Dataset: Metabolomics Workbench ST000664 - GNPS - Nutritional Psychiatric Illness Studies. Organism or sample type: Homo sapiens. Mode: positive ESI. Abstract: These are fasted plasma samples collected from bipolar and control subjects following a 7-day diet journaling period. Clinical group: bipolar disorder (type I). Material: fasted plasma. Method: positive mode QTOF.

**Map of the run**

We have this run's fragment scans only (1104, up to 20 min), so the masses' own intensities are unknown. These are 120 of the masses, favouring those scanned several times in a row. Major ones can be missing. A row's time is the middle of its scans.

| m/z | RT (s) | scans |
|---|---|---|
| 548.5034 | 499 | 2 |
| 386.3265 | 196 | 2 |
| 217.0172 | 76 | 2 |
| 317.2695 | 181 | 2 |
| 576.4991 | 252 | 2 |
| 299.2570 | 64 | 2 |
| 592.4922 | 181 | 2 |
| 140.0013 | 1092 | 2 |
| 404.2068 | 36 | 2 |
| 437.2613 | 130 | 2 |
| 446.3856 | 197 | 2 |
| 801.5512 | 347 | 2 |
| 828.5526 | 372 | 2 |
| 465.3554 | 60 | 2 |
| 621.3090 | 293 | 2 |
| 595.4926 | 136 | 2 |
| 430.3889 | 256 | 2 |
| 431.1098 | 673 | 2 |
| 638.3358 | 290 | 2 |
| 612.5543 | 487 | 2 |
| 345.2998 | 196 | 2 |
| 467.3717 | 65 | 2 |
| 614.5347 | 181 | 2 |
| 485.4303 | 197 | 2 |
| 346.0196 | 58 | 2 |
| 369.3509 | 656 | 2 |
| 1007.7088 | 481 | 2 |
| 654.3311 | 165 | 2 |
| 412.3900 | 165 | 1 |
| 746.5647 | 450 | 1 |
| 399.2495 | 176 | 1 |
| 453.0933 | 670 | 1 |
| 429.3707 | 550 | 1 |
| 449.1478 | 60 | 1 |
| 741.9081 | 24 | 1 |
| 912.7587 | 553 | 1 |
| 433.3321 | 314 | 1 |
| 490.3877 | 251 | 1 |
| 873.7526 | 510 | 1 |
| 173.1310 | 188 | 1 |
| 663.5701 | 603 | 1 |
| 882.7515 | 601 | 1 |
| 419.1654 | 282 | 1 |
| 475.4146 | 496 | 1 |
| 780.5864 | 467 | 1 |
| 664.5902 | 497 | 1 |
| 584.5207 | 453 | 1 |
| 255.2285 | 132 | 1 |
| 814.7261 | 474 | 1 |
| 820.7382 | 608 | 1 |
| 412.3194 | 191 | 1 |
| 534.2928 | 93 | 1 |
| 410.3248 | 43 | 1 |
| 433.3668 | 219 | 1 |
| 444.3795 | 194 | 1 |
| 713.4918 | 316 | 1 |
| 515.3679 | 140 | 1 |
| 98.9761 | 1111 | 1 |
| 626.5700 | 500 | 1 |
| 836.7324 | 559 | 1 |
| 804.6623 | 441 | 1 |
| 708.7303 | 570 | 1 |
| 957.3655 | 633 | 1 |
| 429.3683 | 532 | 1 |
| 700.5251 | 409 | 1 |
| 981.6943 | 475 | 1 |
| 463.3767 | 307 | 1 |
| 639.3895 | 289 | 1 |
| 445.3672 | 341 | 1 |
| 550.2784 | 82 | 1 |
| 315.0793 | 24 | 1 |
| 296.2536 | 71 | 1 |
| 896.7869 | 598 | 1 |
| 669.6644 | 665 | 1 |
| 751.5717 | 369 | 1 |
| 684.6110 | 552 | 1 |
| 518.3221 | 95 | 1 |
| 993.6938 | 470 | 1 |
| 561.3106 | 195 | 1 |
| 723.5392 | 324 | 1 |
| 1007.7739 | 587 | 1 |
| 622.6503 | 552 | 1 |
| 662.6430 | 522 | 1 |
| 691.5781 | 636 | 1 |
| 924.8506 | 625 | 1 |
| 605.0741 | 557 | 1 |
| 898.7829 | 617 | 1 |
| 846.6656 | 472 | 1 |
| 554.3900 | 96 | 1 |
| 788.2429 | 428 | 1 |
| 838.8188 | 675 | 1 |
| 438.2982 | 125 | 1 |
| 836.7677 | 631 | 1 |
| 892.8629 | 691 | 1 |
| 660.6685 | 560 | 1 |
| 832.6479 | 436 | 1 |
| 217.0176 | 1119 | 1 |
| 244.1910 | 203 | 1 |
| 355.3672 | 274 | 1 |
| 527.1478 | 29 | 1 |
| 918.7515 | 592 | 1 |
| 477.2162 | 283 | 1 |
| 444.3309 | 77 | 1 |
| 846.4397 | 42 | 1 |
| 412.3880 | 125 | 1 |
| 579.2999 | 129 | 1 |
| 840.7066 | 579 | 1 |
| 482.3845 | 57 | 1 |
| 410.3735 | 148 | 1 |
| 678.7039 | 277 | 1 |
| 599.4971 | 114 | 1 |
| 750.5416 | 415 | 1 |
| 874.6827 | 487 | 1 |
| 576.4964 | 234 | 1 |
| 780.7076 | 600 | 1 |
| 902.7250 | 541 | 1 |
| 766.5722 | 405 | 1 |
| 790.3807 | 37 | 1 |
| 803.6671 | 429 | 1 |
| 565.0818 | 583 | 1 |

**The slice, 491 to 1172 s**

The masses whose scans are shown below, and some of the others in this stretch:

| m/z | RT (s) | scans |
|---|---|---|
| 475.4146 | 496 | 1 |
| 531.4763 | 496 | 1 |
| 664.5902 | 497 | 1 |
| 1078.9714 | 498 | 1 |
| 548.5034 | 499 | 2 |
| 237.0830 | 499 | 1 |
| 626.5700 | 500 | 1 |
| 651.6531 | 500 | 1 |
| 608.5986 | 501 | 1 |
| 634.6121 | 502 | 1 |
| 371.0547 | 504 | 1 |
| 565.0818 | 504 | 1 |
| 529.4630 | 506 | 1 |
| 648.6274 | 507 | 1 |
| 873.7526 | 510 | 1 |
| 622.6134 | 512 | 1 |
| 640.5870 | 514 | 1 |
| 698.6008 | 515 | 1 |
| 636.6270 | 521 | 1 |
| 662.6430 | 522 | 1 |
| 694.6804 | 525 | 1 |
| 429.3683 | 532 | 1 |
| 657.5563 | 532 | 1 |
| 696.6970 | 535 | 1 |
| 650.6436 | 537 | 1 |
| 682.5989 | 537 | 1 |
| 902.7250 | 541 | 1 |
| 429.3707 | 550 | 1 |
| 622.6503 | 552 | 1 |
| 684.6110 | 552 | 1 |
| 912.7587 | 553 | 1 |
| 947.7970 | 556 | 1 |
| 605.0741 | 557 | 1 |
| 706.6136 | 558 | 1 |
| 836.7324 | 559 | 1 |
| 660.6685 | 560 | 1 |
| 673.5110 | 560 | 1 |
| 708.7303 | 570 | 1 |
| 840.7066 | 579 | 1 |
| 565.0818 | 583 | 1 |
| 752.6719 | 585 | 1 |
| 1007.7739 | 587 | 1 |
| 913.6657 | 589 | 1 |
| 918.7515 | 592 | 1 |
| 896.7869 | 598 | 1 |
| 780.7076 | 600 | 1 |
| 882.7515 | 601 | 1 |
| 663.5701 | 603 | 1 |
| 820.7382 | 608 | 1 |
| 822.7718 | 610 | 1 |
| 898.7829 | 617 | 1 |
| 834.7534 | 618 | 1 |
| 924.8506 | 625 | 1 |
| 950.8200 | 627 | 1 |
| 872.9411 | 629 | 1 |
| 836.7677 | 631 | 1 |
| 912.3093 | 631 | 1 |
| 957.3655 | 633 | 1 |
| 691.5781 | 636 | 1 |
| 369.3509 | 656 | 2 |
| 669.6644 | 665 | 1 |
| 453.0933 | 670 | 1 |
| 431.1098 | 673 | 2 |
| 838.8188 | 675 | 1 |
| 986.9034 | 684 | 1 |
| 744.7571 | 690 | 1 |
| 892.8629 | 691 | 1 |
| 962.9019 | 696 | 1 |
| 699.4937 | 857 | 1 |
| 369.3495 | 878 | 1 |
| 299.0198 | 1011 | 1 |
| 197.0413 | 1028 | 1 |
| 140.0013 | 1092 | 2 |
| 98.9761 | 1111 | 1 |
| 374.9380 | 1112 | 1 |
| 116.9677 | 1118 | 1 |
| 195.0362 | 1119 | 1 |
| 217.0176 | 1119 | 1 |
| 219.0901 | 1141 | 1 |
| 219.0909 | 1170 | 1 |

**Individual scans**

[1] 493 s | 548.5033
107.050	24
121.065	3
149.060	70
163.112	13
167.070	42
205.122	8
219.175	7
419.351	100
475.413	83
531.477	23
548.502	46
Composition C35H66NO3+; not identified further. Estimated probability 1.00. Class: Fatty Acyls.
Annotated peaks:
- m/z 107.050 C7H7O+
- m/z 149.060 C9H9O2+
- m/z 163.112 C11H15O+
- m/z 167.070 C9H11O3+
- m/z 205.122 C13H17O2+
- m/z 219.175 C15H23O+
- m/z 419.351 C27H47O3+
- m/z 475.413 C31H55O3+ loss of C4H11N
- m/z 531.477 C35H63O3+ loss of NH3
- m/z 548.502 precursor

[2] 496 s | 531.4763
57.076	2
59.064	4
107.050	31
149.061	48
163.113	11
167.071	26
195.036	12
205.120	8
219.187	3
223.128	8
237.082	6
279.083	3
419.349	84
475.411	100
Likely Irganox 1076, CCCCCCCCCCCCCCCCCCOC(=O)CCc1cc(C(C)(C)C)c(O)c(C(C)(C)C)c1 or a close isomer (C35H62O3, [M+H]+). Estimated probability 0.76.
Annotated peaks:
- m/z 107.050 C7H7O+
- m/z 149.061 C9H9O2+
- m/z 163.113 C11H15O+
- m/z 167.071 C9H11O3+
- m/z 419.349 C27H47O3+
- m/z 475.411 C31H55O3+ loss of C4H8

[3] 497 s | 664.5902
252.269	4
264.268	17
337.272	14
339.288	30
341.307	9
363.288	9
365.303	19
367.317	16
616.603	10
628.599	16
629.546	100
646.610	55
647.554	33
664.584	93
Ion formula probably C41H78NO5+.
Annotated peaks:
- m/z 264.268 C18H34N+
- m/z 337.272 C21H37O3+
- m/z 339.288 C21H39O3+
- m/z 363.288 C23H39O3+
- m/z 365.303 C23H41O3+
- m/z 629.546 C41H73O4+ loss of H2O + NH3
- m/z 664.584 precursor

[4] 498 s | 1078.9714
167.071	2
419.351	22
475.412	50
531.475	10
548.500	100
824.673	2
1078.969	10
Elutes with scan 2, and the two masses fit one molecule, C35H62O3, as [M+H]+ there and [2M+NH4]+ here. That would make the ion C70H128NO6+.

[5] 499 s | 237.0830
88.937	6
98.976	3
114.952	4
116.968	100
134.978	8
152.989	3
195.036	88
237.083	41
Likely inorganic or metal-containing ion. Estimated probability 0.93.

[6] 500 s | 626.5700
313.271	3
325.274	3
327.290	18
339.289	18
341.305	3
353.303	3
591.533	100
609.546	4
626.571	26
Likely formula C38H72O5 ([M+NH4]+, ion C38H76NO5+). Estimated probability 1.00.
Annotated peaks:
- m/z 327.290 C20H39O3+
- m/z 339.289 C21H39O3+
- m/z 591.533 C38H71O4+ loss of H2O + NH3
- m/z 609.546 C38H73O5+ loss of NH3
- m/z 626.571 precursor

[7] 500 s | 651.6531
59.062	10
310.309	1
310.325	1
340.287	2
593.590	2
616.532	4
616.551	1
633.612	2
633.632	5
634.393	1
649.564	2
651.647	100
Likely inorganic or metal-containing ion. This scan alone may not settle the call. Estimated probability 0.64.

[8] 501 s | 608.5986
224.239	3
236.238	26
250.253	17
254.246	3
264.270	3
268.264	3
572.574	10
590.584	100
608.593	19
Tentatively the lipid Cer 39:1;O2 (C39H77NO3, [M+H]+). Estimated probability 0.62.
Annotated peaks:
- m/z 236.238 C16H30N+
- m/z 250.253 C17H32N+
- m/z 572.574 C39H74NO+ loss of 2 H2O
- m/z 590.584 C39H76NO2+ loss of H2O
- m/z 608.593 precursor

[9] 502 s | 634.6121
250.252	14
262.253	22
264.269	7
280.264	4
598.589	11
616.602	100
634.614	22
Likely formula C41H79NO3 ([M+H]+, ion C41H80NO3+). Estimated probability 0.99.
Annotated peaks:
- m/z 250.252 C17H32N+
- m/z 262.253 C18H32N+
- m/z 264.269 C18H34N+
- m/z 598.589 C41H76NO+ loss of 2 H2O
- m/z 616.602 C41H78NO2+ loss of H2O
- m/z 634.614 precursor

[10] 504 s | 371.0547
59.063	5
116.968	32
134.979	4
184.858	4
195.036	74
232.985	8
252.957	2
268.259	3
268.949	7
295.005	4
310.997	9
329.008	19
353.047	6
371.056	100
Likely metal adduct ion. This scan alone may not settle the call. Estimated probability 0.72.

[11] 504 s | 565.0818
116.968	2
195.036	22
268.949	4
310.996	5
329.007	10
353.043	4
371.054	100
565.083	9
Tentative formulas, best first: C27H22N2O8PS+ 0.13.

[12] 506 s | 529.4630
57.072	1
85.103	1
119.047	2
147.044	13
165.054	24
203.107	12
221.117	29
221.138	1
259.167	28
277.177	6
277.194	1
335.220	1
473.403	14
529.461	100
Tentatively CCCCCCCCCCCCCCCCCCOC(=O)C=Cc1cc(C(C)(C)C)c(O)c(C(C)(C)C)c1 or a related isomer (C35H60O3, [M+H]+). Estimated probability 0.67.
Annotated peaks:
- m/z 147.044 C9H7O2+
- m/z 165.054 C9H9O3+
- m/z 203.107 C13H15O2+
- m/z 221.117 C13H17O3+
- m/z 473.403 C31H53O3+ loss of C4H8
- m/z 529.461 precursor

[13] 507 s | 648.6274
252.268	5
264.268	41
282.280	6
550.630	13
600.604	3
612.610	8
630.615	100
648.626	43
The fragments point to ceramide: Cer 18:1;O2/24:1, C42H81NO3, [M+H]+.
Annotated peaks:
- m/z 252.268 C17H34N+
- m/z 264.268 C18H34N+
- m/z 282.280 C18H36NO+
- m/z 550.630 C38H80N+ loss of C4H2O3
- m/z 612.610 C42H78NO+ loss of 2 H2O
- m/z 630.615 C42H80NO2+ loss of H2O
- m/z 648.626 precursor

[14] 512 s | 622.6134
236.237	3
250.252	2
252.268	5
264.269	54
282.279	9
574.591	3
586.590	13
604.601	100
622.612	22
The fragments point to ceramide: Cer 18:1;O2/22:0, C40H79NO3, [M+H]+.
Annotated peaks:
- m/z 252.268 C17H34N+
- m/z 264.269 C18H34N+
- m/z 282.279 C18H36NO+
- m/z 586.590 C40H76NO+ loss of 2 H2O
- m/z 604.601 C40H78NO2+ loss of H2O
- m/z 622.612 precursor

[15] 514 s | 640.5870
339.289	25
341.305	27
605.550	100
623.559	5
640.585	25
diacylglycerol; DG 18:0_18:1; C39H74O5; [M+NH4]+.
Annotated peaks:
- m/z 339.289 C21H39O3+
- m/z 341.305 C21H41O3+
- m/z 605.550 C39H73O4+ loss of H2O + NH3
- m/z 623.559 C39H75O5+ loss of NH3
- m/z 640.585 precursor

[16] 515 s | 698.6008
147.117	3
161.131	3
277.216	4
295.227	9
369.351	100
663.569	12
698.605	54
Likely formula C45H76O4 ([M+NH4]+, ion C45H80NO4+). Estimated probability 0.99.
Annotated peaks:
- m/z 295.227 C18H31O3+
- m/z 369.351 C27H45+
- m/z 663.569 C45H75O3+ loss of H2O + NH3
- m/z 698.605 precursor

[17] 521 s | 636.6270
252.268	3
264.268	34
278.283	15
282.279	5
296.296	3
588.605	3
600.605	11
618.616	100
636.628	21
Level 3: Cer 41:1;O2 | C41H81NO3 | [M+H]+. Sum composition; the individual chains are not resolved.
Annotated peaks:
- m/z 264.268 C18H34N+
- m/z 278.283 C19H36N+
- m/z 282.279 C18H36NO+
- m/z 600.605 C41H78NO+ loss of 2 H2O
- m/z 618.616 C41H80NO2+ loss of H2O
- m/z 636.628 precursor

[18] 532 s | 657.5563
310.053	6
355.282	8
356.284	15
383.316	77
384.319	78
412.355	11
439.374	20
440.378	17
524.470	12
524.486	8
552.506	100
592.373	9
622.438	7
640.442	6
Ion formula probably C41H78KO3+. This ion alone may not settle the call.

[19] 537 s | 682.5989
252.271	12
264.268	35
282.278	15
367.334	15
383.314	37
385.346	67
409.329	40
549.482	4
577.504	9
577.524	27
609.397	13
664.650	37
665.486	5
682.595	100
Ion formula probably C41H80NO6+. Estimated probability 0.59.
Annotated peaks:
- m/z 264.268 C18H34N+
- m/z 282.278 C18H36NO+
- m/z 367.334 C27H43+
- m/z 383.314 C23H43O4+
- m/z 409.329 C25H45O4+
- m/z 577.504 C36H67NO4+•
- m/z 577.524 C40H67NO+•
- m/z 682.595 precursor

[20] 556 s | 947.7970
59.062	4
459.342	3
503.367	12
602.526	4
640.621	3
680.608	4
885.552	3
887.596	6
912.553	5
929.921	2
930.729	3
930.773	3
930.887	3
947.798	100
Ion formula probably C57H107N2O8+. This ion alone may not settle the call. Estimated probability 0.66.
Annotated peaks:
- m/z 459.342 C24H47N2O6+
- m/z 640.621 C40H82NO4+
- m/z 930.773 C57H104NO8+ loss of NH3
- m/z 947.798 precursor

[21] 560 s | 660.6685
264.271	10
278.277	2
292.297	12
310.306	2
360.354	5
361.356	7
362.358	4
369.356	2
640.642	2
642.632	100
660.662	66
Tentatively the lipid Cer 44:1;O2 (C44H87NO3, [M+H-H2O]+). This scan alone may not settle the call. Estimated probability 0.53.
Annotated peaks:
- m/z 264.271 C18H34N+
- m/z 642.632 C44H82O2+•
- m/z 660.662 precursor

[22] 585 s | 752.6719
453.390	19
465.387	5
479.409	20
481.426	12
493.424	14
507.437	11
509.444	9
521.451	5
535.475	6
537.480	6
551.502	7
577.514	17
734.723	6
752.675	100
Ion formula probably C46H90NO6+. Estimated probability 0.68.
Annotated peaks:
- m/z 479.409 C30H55O4+
- m/z 481.426 C30H57O4+
- m/z 493.424 C31H57O4+
- m/z 507.437 C32H59O4+
- m/z 535.475 C34H63O4+
- m/z 551.502 C35H67O4+
- m/z 752.675 precursor

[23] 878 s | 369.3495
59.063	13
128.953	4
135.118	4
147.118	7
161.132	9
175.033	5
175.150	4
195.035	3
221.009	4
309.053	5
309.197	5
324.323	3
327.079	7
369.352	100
Ion formula probably C27H45+. This scan alone may not settle the call.

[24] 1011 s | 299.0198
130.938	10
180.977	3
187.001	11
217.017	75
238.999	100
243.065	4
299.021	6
Mass differences fit C2H4O2 to 238.999. Tentative formulas, best first: C10H12NaO7S+ 0.16.

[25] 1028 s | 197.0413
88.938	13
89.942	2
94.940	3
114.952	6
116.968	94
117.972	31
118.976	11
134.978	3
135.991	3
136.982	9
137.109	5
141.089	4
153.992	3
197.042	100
Likely inorganic or metal-containing ion. Estimated probability 0.80.

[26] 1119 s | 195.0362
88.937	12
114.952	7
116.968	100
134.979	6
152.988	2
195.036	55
Likely inorganic or metal-containing ion. Estimated probability 0.80.

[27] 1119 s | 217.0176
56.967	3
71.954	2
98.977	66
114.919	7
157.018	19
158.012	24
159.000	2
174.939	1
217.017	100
Likely iron adduct ion: FeC10H11NO+. Estimated probability 0.55.

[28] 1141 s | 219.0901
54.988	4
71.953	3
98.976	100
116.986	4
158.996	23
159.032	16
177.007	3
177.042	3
Likely metal adduct ion. Estimated probability 0.71.

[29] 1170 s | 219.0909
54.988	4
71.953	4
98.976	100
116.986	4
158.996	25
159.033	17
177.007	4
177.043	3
Likely metal adduct ion. Estimated probability 0.71.

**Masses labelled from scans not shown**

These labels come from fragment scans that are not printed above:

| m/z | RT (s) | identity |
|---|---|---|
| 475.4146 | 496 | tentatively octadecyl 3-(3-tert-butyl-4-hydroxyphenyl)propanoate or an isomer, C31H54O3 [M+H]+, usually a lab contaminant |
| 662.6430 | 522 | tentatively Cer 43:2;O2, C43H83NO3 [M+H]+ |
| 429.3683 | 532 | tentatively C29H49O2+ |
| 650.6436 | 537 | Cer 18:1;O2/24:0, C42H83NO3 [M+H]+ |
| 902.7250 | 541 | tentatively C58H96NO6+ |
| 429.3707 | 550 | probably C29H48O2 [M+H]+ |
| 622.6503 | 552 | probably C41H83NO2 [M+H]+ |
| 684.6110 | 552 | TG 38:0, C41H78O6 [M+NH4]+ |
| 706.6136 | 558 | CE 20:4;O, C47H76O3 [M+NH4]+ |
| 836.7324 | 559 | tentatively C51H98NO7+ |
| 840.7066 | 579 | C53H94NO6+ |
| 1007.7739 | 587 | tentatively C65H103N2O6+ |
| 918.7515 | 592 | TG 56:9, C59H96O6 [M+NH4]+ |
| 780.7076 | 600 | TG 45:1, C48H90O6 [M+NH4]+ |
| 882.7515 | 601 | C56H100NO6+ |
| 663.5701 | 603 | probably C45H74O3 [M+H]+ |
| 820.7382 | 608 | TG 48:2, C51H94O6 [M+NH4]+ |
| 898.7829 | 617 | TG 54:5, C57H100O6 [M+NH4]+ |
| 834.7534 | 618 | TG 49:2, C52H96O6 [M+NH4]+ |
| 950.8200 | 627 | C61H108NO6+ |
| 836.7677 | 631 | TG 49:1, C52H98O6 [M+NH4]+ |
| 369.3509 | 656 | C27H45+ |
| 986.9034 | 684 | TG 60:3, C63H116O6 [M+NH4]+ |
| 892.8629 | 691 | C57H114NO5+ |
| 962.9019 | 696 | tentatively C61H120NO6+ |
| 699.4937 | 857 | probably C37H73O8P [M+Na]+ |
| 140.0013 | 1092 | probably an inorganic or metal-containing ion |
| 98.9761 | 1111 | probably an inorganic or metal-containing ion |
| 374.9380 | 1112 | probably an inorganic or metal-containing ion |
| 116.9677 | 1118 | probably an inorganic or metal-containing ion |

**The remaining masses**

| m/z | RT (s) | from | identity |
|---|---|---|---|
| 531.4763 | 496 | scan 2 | likely Irganox 1076 or an isomer, C35H62O3 [M+H]+, usually a lab contaminant |
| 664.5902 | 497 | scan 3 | tentatively C41H78NO5+ |
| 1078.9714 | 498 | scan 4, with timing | probably [2M+NH4]+ of the molecule that gives 531.4763 (likely Irganox 1076 or an isomer), usually a lab contaminant |
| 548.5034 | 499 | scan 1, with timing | probably [M+NH4]+ of the molecule that gives 531.4763 (likely Irganox 1076 or an isomer), usually a lab contaminant |
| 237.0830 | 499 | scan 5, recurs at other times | probably an inorganic or metal-containing ion (perhaps background, or a peak's tail) |
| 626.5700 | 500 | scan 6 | probably C38H72O5 [M+NH4]+ |
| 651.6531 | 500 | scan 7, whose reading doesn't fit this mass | no label |
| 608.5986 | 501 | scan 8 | tentatively Cer 39:1;O2, C39H77NO3 [M+H]+ |
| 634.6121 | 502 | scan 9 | probably C41H79NO3 [M+H]+ |
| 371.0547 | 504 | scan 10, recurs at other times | probably a metal adduct ion (perhaps background, or a peak's tail) |
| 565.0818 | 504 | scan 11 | no label |
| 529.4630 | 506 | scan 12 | tentatively CCCCCCCCCCCCCCCCCCOC(=O)C=Cc1cc(C(C)(C)C)c(O)c(C(C)(C)C)c1 or an isomer, C35H60O3 [M+H]+, usually a lab contaminant |
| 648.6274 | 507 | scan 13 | Cer 18:1;O2/24:1, C42H81NO3 [M+H]+ |
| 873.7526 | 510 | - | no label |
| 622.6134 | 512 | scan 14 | Cer 18:1;O2/22:0, C40H79NO3 [M+H]+ |
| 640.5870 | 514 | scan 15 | DG 18:0_18:1, C39H74O5 [M+NH4]+ |
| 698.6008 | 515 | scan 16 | probably C45H76O4 [M+NH4]+ |
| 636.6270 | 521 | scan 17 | Cer 41:1;O2, C41H81NO3 [M+H]+ |
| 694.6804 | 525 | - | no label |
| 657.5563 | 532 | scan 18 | tentatively C41H78KO3+ |
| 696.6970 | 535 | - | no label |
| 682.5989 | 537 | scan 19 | tentatively C41H80NO6+ |
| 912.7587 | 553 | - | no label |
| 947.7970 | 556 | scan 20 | tentatively C57H107N2O8+ |
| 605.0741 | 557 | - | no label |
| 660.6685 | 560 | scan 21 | tentatively Cer 44:1;O2, C44H87NO3 [M+H-H2O]+ |
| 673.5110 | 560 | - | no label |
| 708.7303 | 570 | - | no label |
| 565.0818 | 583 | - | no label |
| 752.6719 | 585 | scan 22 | tentatively C46H90NO6+ |
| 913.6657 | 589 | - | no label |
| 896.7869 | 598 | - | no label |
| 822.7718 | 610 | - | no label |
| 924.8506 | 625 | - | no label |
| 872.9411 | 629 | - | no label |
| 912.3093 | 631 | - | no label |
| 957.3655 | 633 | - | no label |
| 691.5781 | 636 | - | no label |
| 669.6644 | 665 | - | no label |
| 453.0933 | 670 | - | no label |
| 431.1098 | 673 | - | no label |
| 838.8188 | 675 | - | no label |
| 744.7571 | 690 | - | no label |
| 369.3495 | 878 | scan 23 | tentatively C27H45+ |
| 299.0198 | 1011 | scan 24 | no label |
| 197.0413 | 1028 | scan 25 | probably an inorganic or metal-containing ion |
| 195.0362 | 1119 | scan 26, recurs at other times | probably an inorganic or metal-containing ion (perhaps background, or a peak's tail) |
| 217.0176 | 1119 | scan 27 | probably an iron adduct ion |
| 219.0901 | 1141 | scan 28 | probably a metal adduct ion |
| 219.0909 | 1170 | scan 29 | probably a metal adduct ion |

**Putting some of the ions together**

- At 496 s, 3 masses probably come from one molecule, likely Irganox 1076 or an isomer (C35H62O3), usually a lab contaminant: 531.4763 [M+H]+, 548.5034 [M+NH4]+ and 1078.9714 [2M+NH4]+.